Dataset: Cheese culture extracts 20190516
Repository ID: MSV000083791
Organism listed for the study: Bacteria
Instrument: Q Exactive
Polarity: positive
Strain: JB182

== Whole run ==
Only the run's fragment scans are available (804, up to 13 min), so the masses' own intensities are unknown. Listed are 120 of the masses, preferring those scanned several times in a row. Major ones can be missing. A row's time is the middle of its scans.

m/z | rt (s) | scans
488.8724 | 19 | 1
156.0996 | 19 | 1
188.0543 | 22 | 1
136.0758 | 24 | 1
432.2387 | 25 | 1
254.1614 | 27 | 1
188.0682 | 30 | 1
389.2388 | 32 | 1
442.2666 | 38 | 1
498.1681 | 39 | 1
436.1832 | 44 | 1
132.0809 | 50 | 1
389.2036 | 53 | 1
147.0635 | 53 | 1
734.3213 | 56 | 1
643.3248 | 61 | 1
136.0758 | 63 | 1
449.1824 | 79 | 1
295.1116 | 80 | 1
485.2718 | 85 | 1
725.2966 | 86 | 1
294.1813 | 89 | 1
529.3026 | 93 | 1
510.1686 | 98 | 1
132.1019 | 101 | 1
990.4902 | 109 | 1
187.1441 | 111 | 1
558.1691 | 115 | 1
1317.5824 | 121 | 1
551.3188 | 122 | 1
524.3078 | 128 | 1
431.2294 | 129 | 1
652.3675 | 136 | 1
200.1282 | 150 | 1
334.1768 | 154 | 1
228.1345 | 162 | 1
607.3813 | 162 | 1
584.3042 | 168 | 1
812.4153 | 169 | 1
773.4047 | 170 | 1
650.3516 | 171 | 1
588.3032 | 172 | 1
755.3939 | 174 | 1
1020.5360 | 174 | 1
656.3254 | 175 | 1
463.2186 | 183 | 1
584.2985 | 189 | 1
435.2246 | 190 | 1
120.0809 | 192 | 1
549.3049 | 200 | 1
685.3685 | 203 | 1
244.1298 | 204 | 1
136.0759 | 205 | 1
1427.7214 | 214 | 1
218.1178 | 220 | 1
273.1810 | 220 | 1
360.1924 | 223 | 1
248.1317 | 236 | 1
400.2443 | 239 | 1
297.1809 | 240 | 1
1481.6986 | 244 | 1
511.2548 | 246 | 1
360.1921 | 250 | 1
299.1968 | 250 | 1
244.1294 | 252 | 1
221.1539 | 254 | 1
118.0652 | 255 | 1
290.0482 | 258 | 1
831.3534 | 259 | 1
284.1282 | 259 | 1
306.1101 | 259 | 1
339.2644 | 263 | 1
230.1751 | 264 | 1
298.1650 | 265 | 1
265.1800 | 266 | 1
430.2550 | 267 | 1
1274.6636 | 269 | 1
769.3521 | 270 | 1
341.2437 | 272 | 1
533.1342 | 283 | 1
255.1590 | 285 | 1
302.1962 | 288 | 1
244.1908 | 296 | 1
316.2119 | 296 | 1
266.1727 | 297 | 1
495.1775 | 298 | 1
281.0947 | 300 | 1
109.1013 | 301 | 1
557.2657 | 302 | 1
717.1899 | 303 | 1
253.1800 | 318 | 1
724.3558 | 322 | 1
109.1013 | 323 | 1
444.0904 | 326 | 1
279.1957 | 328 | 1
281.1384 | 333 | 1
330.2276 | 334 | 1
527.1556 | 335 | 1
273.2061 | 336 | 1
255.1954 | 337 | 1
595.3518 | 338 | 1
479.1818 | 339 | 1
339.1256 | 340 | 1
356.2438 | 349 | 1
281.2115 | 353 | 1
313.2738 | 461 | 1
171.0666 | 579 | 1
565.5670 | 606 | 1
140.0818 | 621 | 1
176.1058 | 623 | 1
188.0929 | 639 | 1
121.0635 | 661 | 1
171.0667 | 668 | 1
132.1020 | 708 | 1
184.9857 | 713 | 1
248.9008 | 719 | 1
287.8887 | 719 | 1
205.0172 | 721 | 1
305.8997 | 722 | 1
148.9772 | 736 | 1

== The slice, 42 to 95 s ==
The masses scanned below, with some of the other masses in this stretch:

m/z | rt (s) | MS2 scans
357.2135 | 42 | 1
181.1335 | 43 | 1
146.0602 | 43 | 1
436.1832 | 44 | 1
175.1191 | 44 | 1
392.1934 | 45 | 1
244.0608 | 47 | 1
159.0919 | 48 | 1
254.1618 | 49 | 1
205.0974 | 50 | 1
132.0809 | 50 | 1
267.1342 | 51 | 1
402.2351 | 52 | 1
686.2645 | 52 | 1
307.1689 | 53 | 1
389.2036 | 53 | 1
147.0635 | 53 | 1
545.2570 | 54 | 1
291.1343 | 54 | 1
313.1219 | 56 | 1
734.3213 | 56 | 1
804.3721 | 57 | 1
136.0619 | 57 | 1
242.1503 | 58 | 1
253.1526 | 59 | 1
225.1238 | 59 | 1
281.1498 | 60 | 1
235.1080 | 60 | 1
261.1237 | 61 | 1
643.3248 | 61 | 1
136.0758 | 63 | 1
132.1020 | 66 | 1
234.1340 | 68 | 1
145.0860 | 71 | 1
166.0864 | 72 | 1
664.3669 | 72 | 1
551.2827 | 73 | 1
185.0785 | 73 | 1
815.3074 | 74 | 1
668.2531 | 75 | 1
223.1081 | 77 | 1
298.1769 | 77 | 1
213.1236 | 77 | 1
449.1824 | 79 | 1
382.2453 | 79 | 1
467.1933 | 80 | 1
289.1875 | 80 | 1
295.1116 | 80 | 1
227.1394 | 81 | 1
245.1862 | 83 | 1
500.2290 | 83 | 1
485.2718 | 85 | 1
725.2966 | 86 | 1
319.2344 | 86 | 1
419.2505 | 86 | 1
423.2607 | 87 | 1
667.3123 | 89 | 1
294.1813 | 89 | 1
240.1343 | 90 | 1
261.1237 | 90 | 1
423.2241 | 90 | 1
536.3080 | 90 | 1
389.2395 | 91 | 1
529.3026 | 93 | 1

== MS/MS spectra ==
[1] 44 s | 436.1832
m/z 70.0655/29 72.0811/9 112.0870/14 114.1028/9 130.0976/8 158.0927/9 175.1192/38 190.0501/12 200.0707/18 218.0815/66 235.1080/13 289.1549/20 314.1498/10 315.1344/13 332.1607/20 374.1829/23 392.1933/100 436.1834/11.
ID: C19H26N5O7+; most likely C19H25N5O7 as [M+H]+. No structure assigned.
Peak assignments: m/z 70.0655 C4H8N+; m/z 72.0811 C4H10N+; m/z 112.0870 C5H10N3+; m/z 114.1028 C5H12N3+; m/z 130.0976 C5H12N3O+; m/z 158.0927 C6H12N3O2+; m/z 175.1192 C6H15N4O2+; m/z 190.0501 C10H8NO3+; m/z 200.0707 C12H10NO2+; m/z 218.0815 C12H12NO3+; m/z 235.1080 C12H15N2O3+; m/z 289.1549 C16H21N2O3+ loss of C3H5N3O4; m/z 314.1498 C17H20N3O3+ loss of C2H6N2O4; m/z 315.1344 C17H19N2O4+ loss of C2H7N3O3; m/z 332.1607 C17H22N3O4+ loss of C2H4N2O3; m/z 374.1829 C18H24N5O4+ loss of CH2O3; m/z 392.1933 C18H26N5O5+ loss of CO2; m/z 436.1834 C19H26N5O7+ precursor

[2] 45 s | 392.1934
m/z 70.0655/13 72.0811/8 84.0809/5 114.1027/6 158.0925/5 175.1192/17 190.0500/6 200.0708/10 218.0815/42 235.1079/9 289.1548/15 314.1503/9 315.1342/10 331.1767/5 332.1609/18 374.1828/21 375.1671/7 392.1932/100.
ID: C18H26N5O5+; most likely C18H25N5O5 as [M+H]+. No structure assigned. Likely class: Carboxylic acids and derivatives.
Peak assignments: m/z 70.0655 C4H8N+; m/z 72.0811 C4H10N+; m/z 84.0809 C5H10N+; m/z 114.1027 C5H12N3+; m/z 158.0925 C6H12N3O2+; m/z 175.1192 C6H15N4O2+; m/z 190.0500 C10H8NO3+; m/z 200.0708 C12H10NO2+ loss of C6H16N4O3; m/z 218.0815 C12H12NO3+ loss of C6H14N4O2; m/z 235.1079 C12H15N2O3+ loss of C6H11N3O2; m/z 289.1548 C16H21N2O3+ loss of C2H5N3O2; m/z 314.1503 C17H20N3O3+ loss of CH6N2O2; m/z 315.1342 C17H19N2O4+ loss of CH7N3O; m/z 331.1767 C17H23N4O3+ loss of CH3NO2; m/z 332.1609 C17H22N3O4+ loss of CH4N2O; m/z 374.1828 C18H24N5O4+ loss of H2O; m/z 375.1671 C18H23N4O5+ loss of NH3; m/z 392.1932 C18H26N5O5+ precursor

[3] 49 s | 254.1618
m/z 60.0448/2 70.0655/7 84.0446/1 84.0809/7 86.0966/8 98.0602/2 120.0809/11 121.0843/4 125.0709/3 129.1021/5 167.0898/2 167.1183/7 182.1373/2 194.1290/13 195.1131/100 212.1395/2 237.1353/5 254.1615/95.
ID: [M+H]+ of C11H19N5O2; a weak lead is Verpacamide A, NC(N)=NCCCC1NC(=O)C2CCCN2C1=O or something close to it. Likely class: Carboxylic acids and derivatives.
Peak assignments: m/z 70.0655 C4H8N+ loss of C7H12N4O2; m/z 84.0809 C5H10N+ loss of C6H10N4O2; m/z 86.0966 C5H12N+ loss of C6H8N4O2; m/z 120.0809 C8H10N+ loss of C3H10N4O2; m/z 129.1021 C6H13N2O+ loss of C5H7N3O; m/z 167.1183 C9H15N2O+ loss of C2H5N3O; m/z 194.1290 C10H16N3O+ loss of CH4N2O; m/z 195.1131 C10H15N2O2+ loss of CH5N3; m/z 237.1353 C11H17N4O2+ loss of NH3; m/z 254.1615 C11H20N5O2+ precursor

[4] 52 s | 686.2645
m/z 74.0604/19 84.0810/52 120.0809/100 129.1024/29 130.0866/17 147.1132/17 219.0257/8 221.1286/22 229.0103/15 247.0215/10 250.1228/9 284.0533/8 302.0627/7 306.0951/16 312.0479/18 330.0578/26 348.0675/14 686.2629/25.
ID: By mass alone: 147.1132 C6H15N2O2+, 130.0866 C6H12NO2+, 129.1024 C6H13N2O+, 120.0809 C8H10N+, 84.0810 C5H10N+, 74.0604 C3H8NO+. Possible markers: 120.0809 (phenylalanine immonium), 84.0810 (lysine or pipecolate immonium).

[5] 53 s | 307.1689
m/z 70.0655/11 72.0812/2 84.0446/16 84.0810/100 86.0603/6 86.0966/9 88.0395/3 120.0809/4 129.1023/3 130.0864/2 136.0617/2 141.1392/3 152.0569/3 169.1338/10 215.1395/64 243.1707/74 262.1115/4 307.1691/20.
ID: Formula candidates: C13H27N2O4S+ 0.55. Top candidate: [M+H]+ of C13H26N2O4S. Under C13H27N2O4S+: fragments: 262.1115 C11H20NO4S+, 243.1707 C12H23N2O3+, 215.1395 C10H19N2O3+, 169.1338 C9H17N2O+, 120.0809 C8H10N+, 86.0966 C5H12N+, 86.0603 C4H8NO+, 84.0810 C5H10N+, 84.0446 C4H6NO+, 70.0655 C4H8N+.

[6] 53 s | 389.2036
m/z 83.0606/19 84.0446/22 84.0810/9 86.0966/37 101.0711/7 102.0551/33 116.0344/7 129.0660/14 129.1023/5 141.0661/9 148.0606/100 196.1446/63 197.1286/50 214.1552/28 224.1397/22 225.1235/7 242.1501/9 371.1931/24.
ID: [M+H]+ of C16H28N4O7; a weak lead is Gln-Leu-Glu, CC(C)CC(NC(=O)C(N)CCC(N)=O)C(=O)NC(CCC(=O)O)C(=O)O or something close to it.
Candidates for C16H28N4O7 [M+H]+, with the chance of each: 41% Gln-Leu-Glu, CC(C)CC(NC(=O)C(N)CCC(N)=O)C(=O)NC(CCC(=O)O)C(=O)O; 4% Gln-Ile-Glu, CCC(C)C(NC(=O)C(N)CCC(N)=O)C(=O)NC(CCC(=O)O)C(=O)O; 55% none of these
Peak assignments: m/z 83.0606 C4H7N2+; m/z 84.0446 C4H6NO+; m/z 84.0810 C5H10N+; m/z 86.0966 C5H12N+; m/z 101.0711 C4H9N2O+; m/z 102.0551 C4H8NO2+; m/z 116.0344 C4H6NO3+; m/z 129.0660 C5H9N2O2+; m/z 129.1023 C6H13N2O+; m/z 141.0661 C6H9N2O2+; m/z 148.0606 C5H10NO4+; m/z 196.1446 C10H18N3O+ loss of C6H11NO6; m/z 197.1286 C10H17N2O2+ loss of C6H12N2O5; m/z 214.1552 C10H20N3O2+ loss of C6H9NO5; m/z 224.1397 C11H18N3O2+ loss of C5H11NO5; m/z 225.1235 C11H17N2O3+ loss of C5H12N2O4; m/z 242.1501 C11H20N3O3+ loss of C5H9NO4; m/z 371.1931 C16H27N4O6+ loss of H2O

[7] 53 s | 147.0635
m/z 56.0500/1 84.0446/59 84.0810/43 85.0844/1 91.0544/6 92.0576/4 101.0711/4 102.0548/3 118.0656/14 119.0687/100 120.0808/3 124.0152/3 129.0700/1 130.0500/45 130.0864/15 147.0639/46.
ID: Mass differences fit CO to 119.0687.

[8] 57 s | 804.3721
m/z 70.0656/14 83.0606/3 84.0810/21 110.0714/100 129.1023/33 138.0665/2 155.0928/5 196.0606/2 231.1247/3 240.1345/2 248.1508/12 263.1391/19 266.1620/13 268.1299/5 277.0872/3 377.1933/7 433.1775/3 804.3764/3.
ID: By mass alone: 129.1023 C6H13N2O+, 110.0714 C5H8N3+, 84.0810 C5H10N+, 70.0656 C4H8N+. Possible markers: 110.0714 (histidine immonium), 84.0810 (lysine or pipecolate immonium).

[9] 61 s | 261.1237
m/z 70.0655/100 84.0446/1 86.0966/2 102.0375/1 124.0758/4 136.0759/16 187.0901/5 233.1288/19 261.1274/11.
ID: [M+H]+ of C14H16N2O3; probably cyclo(tyrosyl-prolyl), O=C1NC(Cc2ccc(O)cc2)C(=O)N2CCCC12 or a near isomer.
Peak assignments: m/z 70.0655 C4H8N+ loss of C10H9NO3; m/z 136.0759 C8H10NO+ loss of C6H7NO2; m/z 233.1288 C13H17N2O2+ loss of CO

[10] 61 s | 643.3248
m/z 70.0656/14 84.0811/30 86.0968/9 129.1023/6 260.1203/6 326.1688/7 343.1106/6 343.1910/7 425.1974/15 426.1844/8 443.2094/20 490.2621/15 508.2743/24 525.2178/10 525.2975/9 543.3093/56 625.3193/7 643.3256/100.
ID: By mass alone: 129.1023 C6H13N2O+, 86.0968 C5H12N+, 84.0811 C5H10N+, 70.0656 C4H8N+. Possible markers: 86.0968 (leucine or isoleucine immonium), 84.0811 (lysine or pipecolate immonium), 70.0656 (proline immonium).

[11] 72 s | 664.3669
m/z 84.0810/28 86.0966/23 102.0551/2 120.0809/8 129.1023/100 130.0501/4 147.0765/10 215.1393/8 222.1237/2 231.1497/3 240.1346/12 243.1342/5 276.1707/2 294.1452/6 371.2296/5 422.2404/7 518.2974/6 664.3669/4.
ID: [M+H]+ of C31H49N7O9; a weak lead is CCC(C)C(N)C(=O)NC(CCC(=O)O)C(=O)NC(CCCCN)C(=O)NC(Cc1ccccc1)C(=O)NC(CCC(N)=O)C(=O)O or something close to it.
Candidates for C31H49N7O9 [M+H]+, with the chance of each: 38% CCC(C)C(N)C(=O)NC(CCC(=O)O)C(=O)NC(CCCCN)C(=O)NC(Cc1ccccc1)C(=O)NC(CCC(N)=O)C(=O)O; 62% none of these
Peak assignments: m/z 84.0810 C5H10N+; m/z 86.0966 C5H12N+; m/z 120.0809 C8H10N+; m/z 129.1023 C6H13N2O+; m/z 147.0765 C5H11N2O3+; m/z 215.1393 C10H19N2O3+; m/z 240.1346 C11H18N3O3+; m/z 243.1342 C11H19N2O4+; m/z 294.1452 C14H20N3O4+; m/z 371.2296 C17H31N4O5+; m/z 518.2974 C26H40N5O6+ loss of C5H10N2O3; m/z 664.3669 C31H50N7O9+ precursor

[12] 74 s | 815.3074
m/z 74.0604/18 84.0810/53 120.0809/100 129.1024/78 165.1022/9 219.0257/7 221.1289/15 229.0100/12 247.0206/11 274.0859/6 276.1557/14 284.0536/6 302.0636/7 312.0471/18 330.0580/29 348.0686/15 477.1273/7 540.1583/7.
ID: By mass alone: 165.1022 C9H13N2O+, 129.1024 C6H13N2O+, 120.0809 C8H10N+, 84.0810 C5H10N+, 74.0604 C3H8NO+. Possible markers: 120.0809 (phenylalanine immonium), 84.0810 (lysine or pipecolate immonium).

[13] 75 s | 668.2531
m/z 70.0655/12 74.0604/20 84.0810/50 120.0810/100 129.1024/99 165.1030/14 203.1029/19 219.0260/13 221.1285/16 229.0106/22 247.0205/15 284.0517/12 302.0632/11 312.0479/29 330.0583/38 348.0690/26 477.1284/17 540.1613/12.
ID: By mass alone: 165.1030 C9H13N2O+, 129.1024 C6H13N2O+, 120.0810 C8H10N+, 84.0810 C5H10N+, 74.0604 C3H8NO+, 70.0655 C4H8N+. Possible markers: 120.0810 (phenylalanine immonium), 84.0810 (lysine or pipecolate immonium).

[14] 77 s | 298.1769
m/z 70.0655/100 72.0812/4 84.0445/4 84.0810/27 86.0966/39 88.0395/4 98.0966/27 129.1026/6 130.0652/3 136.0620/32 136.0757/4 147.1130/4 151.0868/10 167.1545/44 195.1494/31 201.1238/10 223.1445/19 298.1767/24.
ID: C14H24N3O4+; most likely C14H23N3O4 as [M+H]+. No structure assigned.
Peak assignments: m/z 70.0655 C4H8N+; m/z 84.0810 C5H10N+; m/z 86.0966 C5H12N+; m/z 98.0966 C6H12N+; m/z 129.1026 C6H13N2O+ loss of C8H11NO3; m/z 136.0757 C8H10NO+ loss of C6H14N2O3; m/z 151.0868 C8H11N2O+ loss of C6H13NO3; m/z 167.1545 C10H19N2+ loss of C4H5NO4; m/z 195.1494 C11H19N2O+ loss of C3H5NO3; m/z 201.1238 C9H17N2O3+ loss of C5H7NO; m/z 223.1445 C12H19N2O2+ loss of C2H5NO2; m/z 298.1767 C14H24N3O4+ precursor

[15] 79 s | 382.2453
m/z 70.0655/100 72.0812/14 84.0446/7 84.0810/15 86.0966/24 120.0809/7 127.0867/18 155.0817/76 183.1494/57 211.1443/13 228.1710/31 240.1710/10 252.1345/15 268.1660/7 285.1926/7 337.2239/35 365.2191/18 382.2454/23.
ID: [M+H]+ of C18H31N5O4; a weak lead is CC(C)CC(NC(=O)C1CCCN1)C(=O)NCC(=O)N1CCCC1C(N)=O or something close to it. Likely class: Polypeptides.
Peak assignments: m/z 70.0655 C4H8N+; m/z 72.0812 C4H10N+; m/z 84.0446 C4H6NO+; m/z 84.0810 C5H10N+; m/z 86.0966 C5H12N+; m/z 120.0809 C8H10N+; m/z 127.0867 C6H11N2O+; m/z 155.0817 C7H11N2O2+; m/z 183.1494 C10H19N2O+ loss of C8H13N3O3; m/z 211.1443 C11H19N2O2+ loss of C7H13N3O2; m/z 228.1710 C11H22N3O2+ loss of C7H10N2O2; m/z 240.1710 C12H22N3O2+ loss of C6H10N2O2; m/z 252.1345 C12H18N3O3+ loss of C6H14N2O; m/z 268.1660 C13H22N3O3+ loss of C5H10N2O; m/z 285.1926 C13H25N4O3+ loss of C5H7NO; m/z 337.2239 C17H29N4O3+ loss of CH3NO; m/z 365.2191 C18H29N4O4+ loss of NH3; m/z 382.2454 C18H32N5O4+ precursor

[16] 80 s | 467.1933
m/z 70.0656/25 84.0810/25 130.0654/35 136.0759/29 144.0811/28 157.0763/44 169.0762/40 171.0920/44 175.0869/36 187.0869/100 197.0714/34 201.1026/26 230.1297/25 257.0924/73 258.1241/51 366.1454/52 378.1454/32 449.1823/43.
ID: C24H27N4O6+; most likely C24H26N4O6 as [M+H]+. No structure assigned.
Peak assignments: m/z 70.0656 C4H8N+; m/z 84.0810 C5H10N+; m/z 130.0654 C9H8N+; m/z 136.0759 C8H10NO+; m/z 144.0811 C10H10N+; m/z 157.0763 C10H9N2+; m/z 169.0762 C11H9N2+; m/z 171.0920 C11H11N2+; m/z 175.0869 C10H11N2O+; m/z 187.0869 C11H11N2O+; m/z 197.0714 C12H9N2O+; m/z 201.1026 C12H13N2O+; m/z 230.1297 C13H16N3O+; m/z 257.0924 C14H13N2O3+; m/z 258.1241 C14H16N3O2+; m/z 366.1454 C20H20N3O4+ loss of C4H7NO2; m/z 378.1454 C21H20N3O4+ loss of C3H7NO2; m/z 449.1823 C24H25N4O5+ loss of H2O

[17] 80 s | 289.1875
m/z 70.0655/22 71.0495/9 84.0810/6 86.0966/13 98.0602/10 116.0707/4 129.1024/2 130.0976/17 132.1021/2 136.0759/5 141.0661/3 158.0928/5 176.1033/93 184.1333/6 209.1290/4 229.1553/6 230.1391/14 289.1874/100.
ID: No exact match. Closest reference: 2-(2-amino-5-carbamimidamidopentanamido)-3-methylpentanoic acid, CCC(C)C(NC(=O)C(N)CCCN=C(N)N)C(=O)O ([M+H]+ 288.2030), shifted by +0.9840 (+O -HN). So [M+H]+ of C12H24N4O4. Treat the relationship as a lead only.
Peak assignments: m/z 70.0655 C4H8N+; m/z 71.0495 C4H7O+; m/z 84.0810 C5H10N+; m/z 86.0966 C5H12N+; m/z 98.0602 C5H8NO+ loss of C7H17N3O3; m/z 116.0707 C5H10NO2+ loss of C7H15N3O2; m/z 129.1024 C6H13N2O+ loss of C6H12N2O3; m/z 130.0976 C5H12N3O+ loss of C7H13NO3; m/z 141.0661 C6H9N2O2+ loss of C6H16N2O2; m/z 158.0928 C6H12N3O2+ loss of C6H13NO2; m/z 176.1033 C6H14N3O3+ loss of C6H11NO; m/z 184.1333 C10H18NO2+ loss of C2H7N3O2; m/z 209.1290 C11H17N2O2+; m/z 229.1553 C11H21N2O3+ loss of CH4N2O; m/z 230.1391 C11H20NO4+ loss of CH5N3; m/z 289.1874 C12H25N4O4+ precursor

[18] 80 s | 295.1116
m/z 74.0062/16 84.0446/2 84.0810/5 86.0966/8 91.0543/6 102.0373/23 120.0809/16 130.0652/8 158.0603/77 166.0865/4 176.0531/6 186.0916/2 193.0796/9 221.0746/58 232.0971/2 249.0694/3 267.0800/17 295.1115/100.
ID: Ion formula probably C14H19N2O3S+.
Peak assignments: m/z 74.0062 C2H4NS+; m/z 84.0810 C5H10N+; m/z 86.0966 C5H12N+; m/z 91.0543 C7H7+; m/z 102.0373 C4H8NS+ loss of C10H11NO3; m/z 120.0809 C8H10N+ loss of C6H9NO3S; m/z 130.0652 C9H8N+ loss of C5H11NO3S; m/z 158.0603 C10H8NO+ loss of C4H11NO2S; m/z 166.0865 C9H12NO2+ loss of C5H7NOS; m/z 176.0531 C10H10NS+ loss of C4H9NO3; m/z 193.0796 C10H13N2S+ loss of C4H6O3; m/z 221.0746 C11H13N2OS+ loss of C3H6O2; m/z 267.0800 C12H15N2O3S+ loss of C2H4; m/z 295.1115 C14H19N2O3S+ precursor

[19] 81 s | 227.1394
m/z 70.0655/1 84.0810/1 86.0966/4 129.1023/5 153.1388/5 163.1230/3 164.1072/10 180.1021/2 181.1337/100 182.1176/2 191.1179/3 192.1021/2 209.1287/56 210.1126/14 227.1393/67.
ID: C11H19N2O3+; most likely C11H18N2O3 as [M+H]+. No structure assigned.
Peak assignments: m/z 129.1023 C6H13N2O+ loss of C5H6O2; m/z 153.1388 C9H17N2+ loss of C2H2O3; m/z 164.1072 C10H14NO+ loss of CH5NO2; m/z 181.1337 C10H17N2O+ loss of CH2O2; m/z 209.1287 C11H17N2O2+ loss of H2O; m/z 210.1126 C11H16NO3+ loss of NH3; m/z 227.1393 C11H19N2O3+ precursor

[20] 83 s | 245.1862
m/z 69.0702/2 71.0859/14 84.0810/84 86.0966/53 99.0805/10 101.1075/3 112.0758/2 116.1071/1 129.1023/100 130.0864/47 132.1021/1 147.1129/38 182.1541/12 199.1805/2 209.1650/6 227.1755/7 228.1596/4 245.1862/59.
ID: [M+H]+ of C12H24N2O3; best candidate, uncertain: 6-amino-2-(hexanoylamino)hexanoic acid, CCCCCC(=O)NC(CCCCN)C(=O)O. Likely class: Carboxylic acids and derivatives.
Candidates for C12H24N2O3 [M+H]+, with the chance of each: 63% 6-amino-2-(hexanoylamino)hexanoic acid, CCCCCC(=O)NC(CCCCN)C(=O)O; 5% 2-amino-6-(hexanoylamino)hexanoic acid, CCCCCC(=O)NCCCCC(N)C(=O)O; 32% none of these
Peak assignments: m/z 71.0859 C5H11+ loss of C7H14N2O3; m/z 84.0810 C5H10N+ loss of C7H15NO3; m/z 86.0966 C5H12N+ loss of C7H13NO3; m/z 99.0805 C6H11O+ loss of C6H14N2O2; m/z 129.1023 C6H13N2O+ loss of C6H12O2; m/z 130.0864 C6H12NO2+ loss of C6H13NO; m/z 147.1129 C6H15N2O2+ loss of C6H10O; m/z 182.1541 C11H20NO+ loss of CH5NO2; m/z 209.1650 C12H21N2O+ loss of 2 H2O; m/z 227.1755 C12H23N2O2+ loss of H2O; m/z 228.1596 C12H22NO3+ loss of NH3; m/z 245.1862 C12H25N2O3+ precursor

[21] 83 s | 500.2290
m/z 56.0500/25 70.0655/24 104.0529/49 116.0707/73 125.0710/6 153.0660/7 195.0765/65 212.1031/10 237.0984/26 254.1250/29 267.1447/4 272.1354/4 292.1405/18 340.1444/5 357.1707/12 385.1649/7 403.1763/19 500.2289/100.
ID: C20H34N7O6S+; most likely C20H33N7O6S as [M+H]+. No structure assigned.
Peak assignments: m/z 56.0500 C3H6N+; m/z 70.0655 C4H8N+; m/z 104.0529 C4H10NS+; m/z 116.0707 C5H10NO2+; m/z 125.0710 C6H9N2O+; m/z 153.0660 C7H9N2O2+; m/z 195.0765 C9H11N2O3+; m/z 212.1031 C9H14N3O3+; m/z 237.0984 C10H13N4O3+; m/z 254.1250 C10H16N5O3+; m/z 267.1447 C12H19N4O3+; m/z 272.1354 C10H18N5O4+; m/z 292.1405 C13H18N5O3+; m/z 340.1444 C14H22N5O3S+ loss of C6H12N2O3; m/z 357.1707 C14H25N6O3S+ loss of C6H9NO3; m/z 385.1649 C15H25N6O4S+ loss of C5H9NO2; m/z 403.1763 C15H27N6O5S+ loss of C5H7NO; m/z 500.2289 C20H34N7O6S+ precursor

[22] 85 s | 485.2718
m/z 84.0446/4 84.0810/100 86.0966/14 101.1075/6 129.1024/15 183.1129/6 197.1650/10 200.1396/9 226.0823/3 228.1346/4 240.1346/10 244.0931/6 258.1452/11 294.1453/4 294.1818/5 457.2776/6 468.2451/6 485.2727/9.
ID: C21H37N6O7+; most likely C21H36N6O7 as [M+H]+. No structure assigned.
Peak assignments: m/z 84.0446 C4H6NO+; m/z 84.0810 C5H10N+; m/z 86.0966 C5H12N+; m/z 101.1075 C5H13N2+; m/z 129.1024 C6H13N2O+; m/z 183.1129 C9H15N2O2+; m/z 197.1650 C11H21N2O+; m/z 200.1396 C9H18N3O2+; m/z 240.1346 C11H18N3O3+; m/z 244.0931 C9H14N3O5+; m/z 258.1452 C11H20N3O4+; m/z 294.1818 C15H24N3O3+ loss of C6H13N3O4; m/z 457.2776 C20H37N6O6+ loss of CO; m/z 468.2451 C21H34N5O7+ loss of NH3; m/z 485.2727 C21H37N6O7+ precursor

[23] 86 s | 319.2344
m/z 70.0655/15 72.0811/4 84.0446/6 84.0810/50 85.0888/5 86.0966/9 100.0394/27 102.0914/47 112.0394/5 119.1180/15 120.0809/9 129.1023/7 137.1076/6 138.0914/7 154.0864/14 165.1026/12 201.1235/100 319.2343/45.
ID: C14H31N4O4+; most likely C14H30N4O4 as [M+H]+. No structure assigned.
Candidates for C14H30N4O4 [M+H]+, with the chance of each: 17% NCCCCCN(O)C(=O)CCC(=O)NCCCCCNO (in silico); 4% NCCCCCN(O)C(=O)CCC(=O)N(O)CCCCCN (in silico); 79% none of these
Peak assignments: m/z 70.0655 C4H8N+; m/z 72.0811 C4H10N+; m/z 84.0446 C4H6NO+; m/z 84.0810 C5H10N+; m/z 86.0966 C5H12N+; m/z 100.0394 C4H6NO2+; m/z 102.0914 C5H12NO+; m/z 112.0394 C5H6NO2+; m/z 119.1180 C5H15N2O+; m/z 120.0809 C8H10N+; m/z 129.1023 C6H13N2O+ loss of C8H18N2O3; m/z 137.1076 C8H13N2+; m/z 138.0914 C8H12NO+; m/z 154.0864 C8H12NO2+; m/z 165.1026 C9H13N2O+; m/z 201.1235 C9H17N2O3+ loss of C5H14N2O; m/z 319.2343 C14H31N4O4+ precursor

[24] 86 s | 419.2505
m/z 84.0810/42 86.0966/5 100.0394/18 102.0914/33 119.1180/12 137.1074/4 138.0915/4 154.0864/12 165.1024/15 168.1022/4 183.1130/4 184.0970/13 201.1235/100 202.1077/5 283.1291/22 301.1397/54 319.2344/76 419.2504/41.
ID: C18H35N4O7+; most likely C18H34N4O7 as [M+H]+. No structure assigned. Likely class: Fatty Acyls.
Candidates for C18H34N4O7 [M+H]+, with the chance of each: 49% bisucaberin B, NCCCCCN(O)C(=O)CCC(=O)NCCCCCN(O)C(=O)CCC(=O)O; 51% none of these
Peak assignments: m/z 84.0810 C5H10N+; m/z 86.0966 C5H12N+; m/z 100.0394 C4H6NO2+; m/z 102.0914 C5H12NO+; m/z 119.1180 C5H15N2O+; m/z 138.0915 C8H12NO+; m/z 154.0864 C8H12NO2+; m/z 165.1024 C9H13N2O+; m/z 183.1130 C9H15N2O2+; m/z 184.0970 C9H14NO3+; m/z 201.1235 C9H17N2O3+; m/z 202.1077 C9H16NO4+; m/z 301.1397 C13H21N2O6+ loss of C5H14N2O; m/z 319.2344 C14H31N4O4+ loss of C4H4O3; m/z 419.2504 C18H35N4O7+ precursor

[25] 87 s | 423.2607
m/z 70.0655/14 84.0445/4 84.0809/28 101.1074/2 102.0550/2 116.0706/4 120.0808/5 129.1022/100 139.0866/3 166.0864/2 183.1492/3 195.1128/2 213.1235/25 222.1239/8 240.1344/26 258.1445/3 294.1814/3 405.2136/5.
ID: Ion formula probably C21H35N4O5+.
Peak assignments: m/z 70.0655 C4H8N+; m/z 84.0445 C4H6NO+; m/z 84.0809 C5H10N+; m/z 120.0808 C8H10N+; m/z 129.1022 C6H13N2O+; m/z 213.1235 C10H17N2O3+; m/z 222.1239 C11H16N3O2+; m/z 240.1344 C11H18N3O3+ loss of C10H17NO2

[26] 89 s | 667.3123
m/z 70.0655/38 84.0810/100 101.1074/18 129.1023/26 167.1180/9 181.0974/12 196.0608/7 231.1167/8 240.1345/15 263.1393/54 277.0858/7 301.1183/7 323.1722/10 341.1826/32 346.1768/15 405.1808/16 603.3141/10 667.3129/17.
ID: By mass alone: 167.1180 C9H15N2O+, 129.1023 C6H13N2O+, 101.1074 C5H13N2+, 84.0810 C5H10N+, 70.0655 C4H8N+. Possible markers: 84.0810 (lysine or pipecolate immonium), 70.0655 (proline immonium).

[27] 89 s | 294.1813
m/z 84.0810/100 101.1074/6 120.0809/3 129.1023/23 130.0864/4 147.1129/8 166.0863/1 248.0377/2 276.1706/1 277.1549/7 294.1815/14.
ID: The ion is C15H24N3O3+. Likely class: Carboxylic acids and derivatives.
Peak assignments: m/z 84.0810 C5H10N+; m/z 101.1074 C5H13N2+ loss of C10H11NO3; m/z 129.1023 C6H13N2O+ loss of C9H11NO2; m/z 147.1129 C6H15N2O2+ loss of C9H9NO; m/z 277.1549 C15H21N2O3+ loss of NH3; m/z 294.1815 C15H24N3O3+ precursor

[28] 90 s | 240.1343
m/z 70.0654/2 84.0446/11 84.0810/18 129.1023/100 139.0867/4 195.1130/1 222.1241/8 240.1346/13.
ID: The ion is C11H18N3O3+. Likely class: Carboxylic acids and derivatives.
Peak assignments: m/z 84.0446 C4H6NO+ loss of C7H12N2O2; m/z 84.0810 C5H10N+ loss of C6H8N2O3; m/z 129.1023 C6H13N2O+ loss of C5H5NO2; m/z 222.1241 C11H16N3O2+ loss of H2O; m/z 240.1346 C11H18N3O3+ precursor

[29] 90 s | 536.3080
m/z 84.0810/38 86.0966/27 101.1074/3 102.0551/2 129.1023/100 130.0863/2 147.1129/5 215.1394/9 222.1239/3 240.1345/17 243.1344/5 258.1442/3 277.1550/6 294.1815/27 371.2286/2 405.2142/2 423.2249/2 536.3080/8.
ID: C26H42N5O7+; most likely C26H41N5O7 as [M+H]+. No structure assigned.
Candidates for C26H41N5O7 [M+H]+, with the chance of each: 20% CCC(C)C(N)C(=O)NC(CCC(=O)O)C(=O)NC(CCCCN)C(=O)NC(Cc1ccccc1)C(=O)O (in silico); 80% none of these
Peak assignments: m/z 84.0810 C5H10N+; m/z 86.0966 C5H12N+; m/z 129.1023 C6H13N2O+; m/z 147.1129 C6H15N2O2+; m/z 215.1394 C10H19N2O3+; m/z 240.1345 C11H18N3O3+; m/z 243.1344 C11H19N2O4+; m/z 277.1550 C15H21N2O3+; m/z 294.1815 C15H24N3O3+; m/z 536.3080 C26H42N5O7+ precursor

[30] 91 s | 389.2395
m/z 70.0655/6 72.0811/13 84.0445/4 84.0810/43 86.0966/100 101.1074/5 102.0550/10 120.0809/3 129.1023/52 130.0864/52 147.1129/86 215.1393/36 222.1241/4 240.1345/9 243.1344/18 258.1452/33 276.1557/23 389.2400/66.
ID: [M+H]+ of C17H32N4O6; a weak lead is glutamylleucyllysine, CC(C)CC(NC(=O)C(N)CCC(=O)O)C(=O)NC(CCCCN)C(=O)O or something close to it.
Candidates for C17H32N4O6 [M+H]+, with the chance of each: 21% glutamylleucyllysine, CC(C)CC(NC(=O)C(N)CCC(=O)O)C(=O)NC(CCCCN)C(=O)O; 9% leucylglutamyllysine, CC(C)CC(N)C(=O)NC(CCC(=O)O)C(=O)NC(CCCCN)C(=O)O; 6% glutamylisoleucyllysine, CCC(C)C(NC(=O)C(N)CCC(=O)O)C(=O)NC(CCCCN)C(=O)O; 4% IEK, CCC(C)C(N)C(=O)NC(CCC(=O)O)C(=O)NC(CCCCN)C(=O)O; 60% none of these
Peak assignments: m/z 70.0655 C4H8N+; m/z 72.0811 C4H10N+; m/z 84.0445 C4H6NO+; m/z 84.0810 C5H10N+; m/z 86.0966 C5H12N+; m/z 101.1074 C5H13N2+; m/z 102.0550 C4H8NO2+; m/z 129.1023 C6H13N2O+; m/z 130.0864 C6H12NO2+; m/z 147.1129 C6H15N2O2+; m/z 215.1393 C10H19N2O3+ loss of C7H14N2O3; m/z 240.1345 C11H18N3O3+ loss of C6H15NO3; m/z 243.1344 C11H19N2O4+ loss of C6H14N2O2; m/z 258.1452 C11H20N3O4+ loss of C6H13NO2; m/z 276.1557 C11H22N3O5+ loss of C6H11NO; m/z 389.2400 C17H33N4O6+ precursor

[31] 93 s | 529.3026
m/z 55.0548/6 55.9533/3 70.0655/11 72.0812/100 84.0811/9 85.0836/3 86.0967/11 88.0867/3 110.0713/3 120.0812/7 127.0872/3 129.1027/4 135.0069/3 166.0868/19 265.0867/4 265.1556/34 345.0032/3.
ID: The ion is C28H41N4O6+. Likely class: Carboxylic acids and derivatives.
Peak assignments: m/z 55.0548 C4H7+; m/z 70.0655 C4H8N+; m/z 72.0812 C4H10N+; m/z 84.0811 C5H10N+; m/z 86.0967 C5H12N+; m/z 120.0812 C8H10N+; m/z 129.1027 C6H13N2O+; m/z 166.0868 C9H12NO2+; m/z 265.1556 C14H21N2O3+

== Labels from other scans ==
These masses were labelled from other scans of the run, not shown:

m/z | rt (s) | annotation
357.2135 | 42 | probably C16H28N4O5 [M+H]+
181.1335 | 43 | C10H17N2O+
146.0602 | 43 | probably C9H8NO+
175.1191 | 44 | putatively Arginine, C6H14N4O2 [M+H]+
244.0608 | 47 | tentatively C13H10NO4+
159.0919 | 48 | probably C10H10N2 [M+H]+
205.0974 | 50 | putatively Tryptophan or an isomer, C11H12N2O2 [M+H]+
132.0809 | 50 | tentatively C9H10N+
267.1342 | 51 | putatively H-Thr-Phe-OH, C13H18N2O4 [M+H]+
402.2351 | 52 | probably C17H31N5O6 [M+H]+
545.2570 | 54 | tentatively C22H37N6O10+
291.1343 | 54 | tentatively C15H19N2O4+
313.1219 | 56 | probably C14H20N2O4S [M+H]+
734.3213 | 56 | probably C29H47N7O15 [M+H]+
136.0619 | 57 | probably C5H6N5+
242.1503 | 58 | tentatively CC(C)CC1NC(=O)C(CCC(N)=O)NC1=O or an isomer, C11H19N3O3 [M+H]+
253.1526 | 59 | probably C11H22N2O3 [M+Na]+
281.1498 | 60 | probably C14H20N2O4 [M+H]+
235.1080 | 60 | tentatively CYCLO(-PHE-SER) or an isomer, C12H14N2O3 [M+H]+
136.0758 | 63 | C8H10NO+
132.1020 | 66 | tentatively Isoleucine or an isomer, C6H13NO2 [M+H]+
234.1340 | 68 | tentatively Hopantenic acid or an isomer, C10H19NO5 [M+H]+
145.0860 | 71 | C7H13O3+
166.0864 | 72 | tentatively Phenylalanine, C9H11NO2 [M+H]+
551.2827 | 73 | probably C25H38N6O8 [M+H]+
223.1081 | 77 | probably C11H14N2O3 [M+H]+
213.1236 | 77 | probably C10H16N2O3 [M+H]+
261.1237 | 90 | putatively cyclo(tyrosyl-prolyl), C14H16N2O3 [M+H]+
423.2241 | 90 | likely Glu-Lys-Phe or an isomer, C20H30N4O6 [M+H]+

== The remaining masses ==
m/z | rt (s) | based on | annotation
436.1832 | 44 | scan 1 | probably C19H25N5O7 [M+H]+
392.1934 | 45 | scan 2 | probably C18H25N5O5 [M+H]+
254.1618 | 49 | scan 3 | tentatively Verpacamide A or an isomer, C11H19N5O2 [M+H]+
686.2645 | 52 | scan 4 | not assigned
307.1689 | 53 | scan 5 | not assigned
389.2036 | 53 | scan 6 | tentatively Gln-Leu-Glu or an isomer, C16H28N4O7 [M+H]+
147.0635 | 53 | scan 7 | not assigned
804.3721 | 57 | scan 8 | not assigned
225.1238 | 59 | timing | probably [M+H-NH3]+ of the molecule that gives 242.1503 (tentatively CC(C)CC1NC(=O)C(CCC(N)=O)NC1=O or an isomer)
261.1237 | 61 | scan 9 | likely cyclo(tyrosyl-prolyl) or an isomer, C14H16N2O3 [M+H]+
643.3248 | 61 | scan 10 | not assigned
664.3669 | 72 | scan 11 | tentatively CCC(C)C(N)C(=O)NC(CCC(=O)O)C(=O)NC(CCCCN)C(=O)NC(Cc1ccccc1)C(=O)NC(CCC(N)=O)C(=O)O or an isomer, C31H49N7O9 [M+H]+
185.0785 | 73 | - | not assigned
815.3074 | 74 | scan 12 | not assigned
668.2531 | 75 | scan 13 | not assigned
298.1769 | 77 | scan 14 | probably C14H23N3O4 [M+H]+
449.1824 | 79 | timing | probably [M+H-H2O]+ of the molecule that gives 467.1933 (C24H26N4O6)
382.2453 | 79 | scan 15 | tentatively CC(C)CC(NC(=O)C1CCCN1)C(=O)NCC(=O)N1CCCC1C(N)=O or an isomer, C18H31N5O4 [M+H]+
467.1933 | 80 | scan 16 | probably C24H26N4O6 [M+H]+
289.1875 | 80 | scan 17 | probably C12H24N4O4 [M+H]+
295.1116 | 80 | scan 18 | tentatively C14H19N2O3S+
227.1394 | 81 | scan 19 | probably C11H18N2O3 [M+H]+
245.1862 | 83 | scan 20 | tentatively 6-amino-2-(hexanoylamino)hexanoic acid, C12H24N2O3 [M+H]+
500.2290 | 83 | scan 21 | probably C20H33N7O6S [M+H]+
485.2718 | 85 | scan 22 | probably C21H36N6O7 [M+H]+
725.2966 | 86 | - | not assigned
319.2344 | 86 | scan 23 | probably C14H30N4O4 [M+H]+
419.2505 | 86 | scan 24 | probably C18H34N4O7 [M+H]+
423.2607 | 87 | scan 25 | tentatively C21H35N4O5+
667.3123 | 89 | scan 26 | not assigned
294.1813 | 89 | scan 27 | C15H24N3O3+
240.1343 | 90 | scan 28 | C11H18N3O3+
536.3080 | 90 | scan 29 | probably C26H41N5O7 [M+H]+
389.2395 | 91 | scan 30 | tentatively glutamylleucyllysine or an isomer, C17H32N4O6 [M+H]+
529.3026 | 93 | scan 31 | C28H41N4O6+

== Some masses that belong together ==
- At 58 s, 2 masses probably come from one molecule, tentatively CC(C)CC1NC(=O)C(CCC(N)=O)NC1=O or an isomer (C11H19N3O3): 242.1503 [M+H]+ and 225.1238 [M+H-NH3]+.
- At 80 s, 2 masses probably come from one molecule, C24H26N4O6: 467.1933 [M+H]+ and 449.1824 [M+H-H2O]+.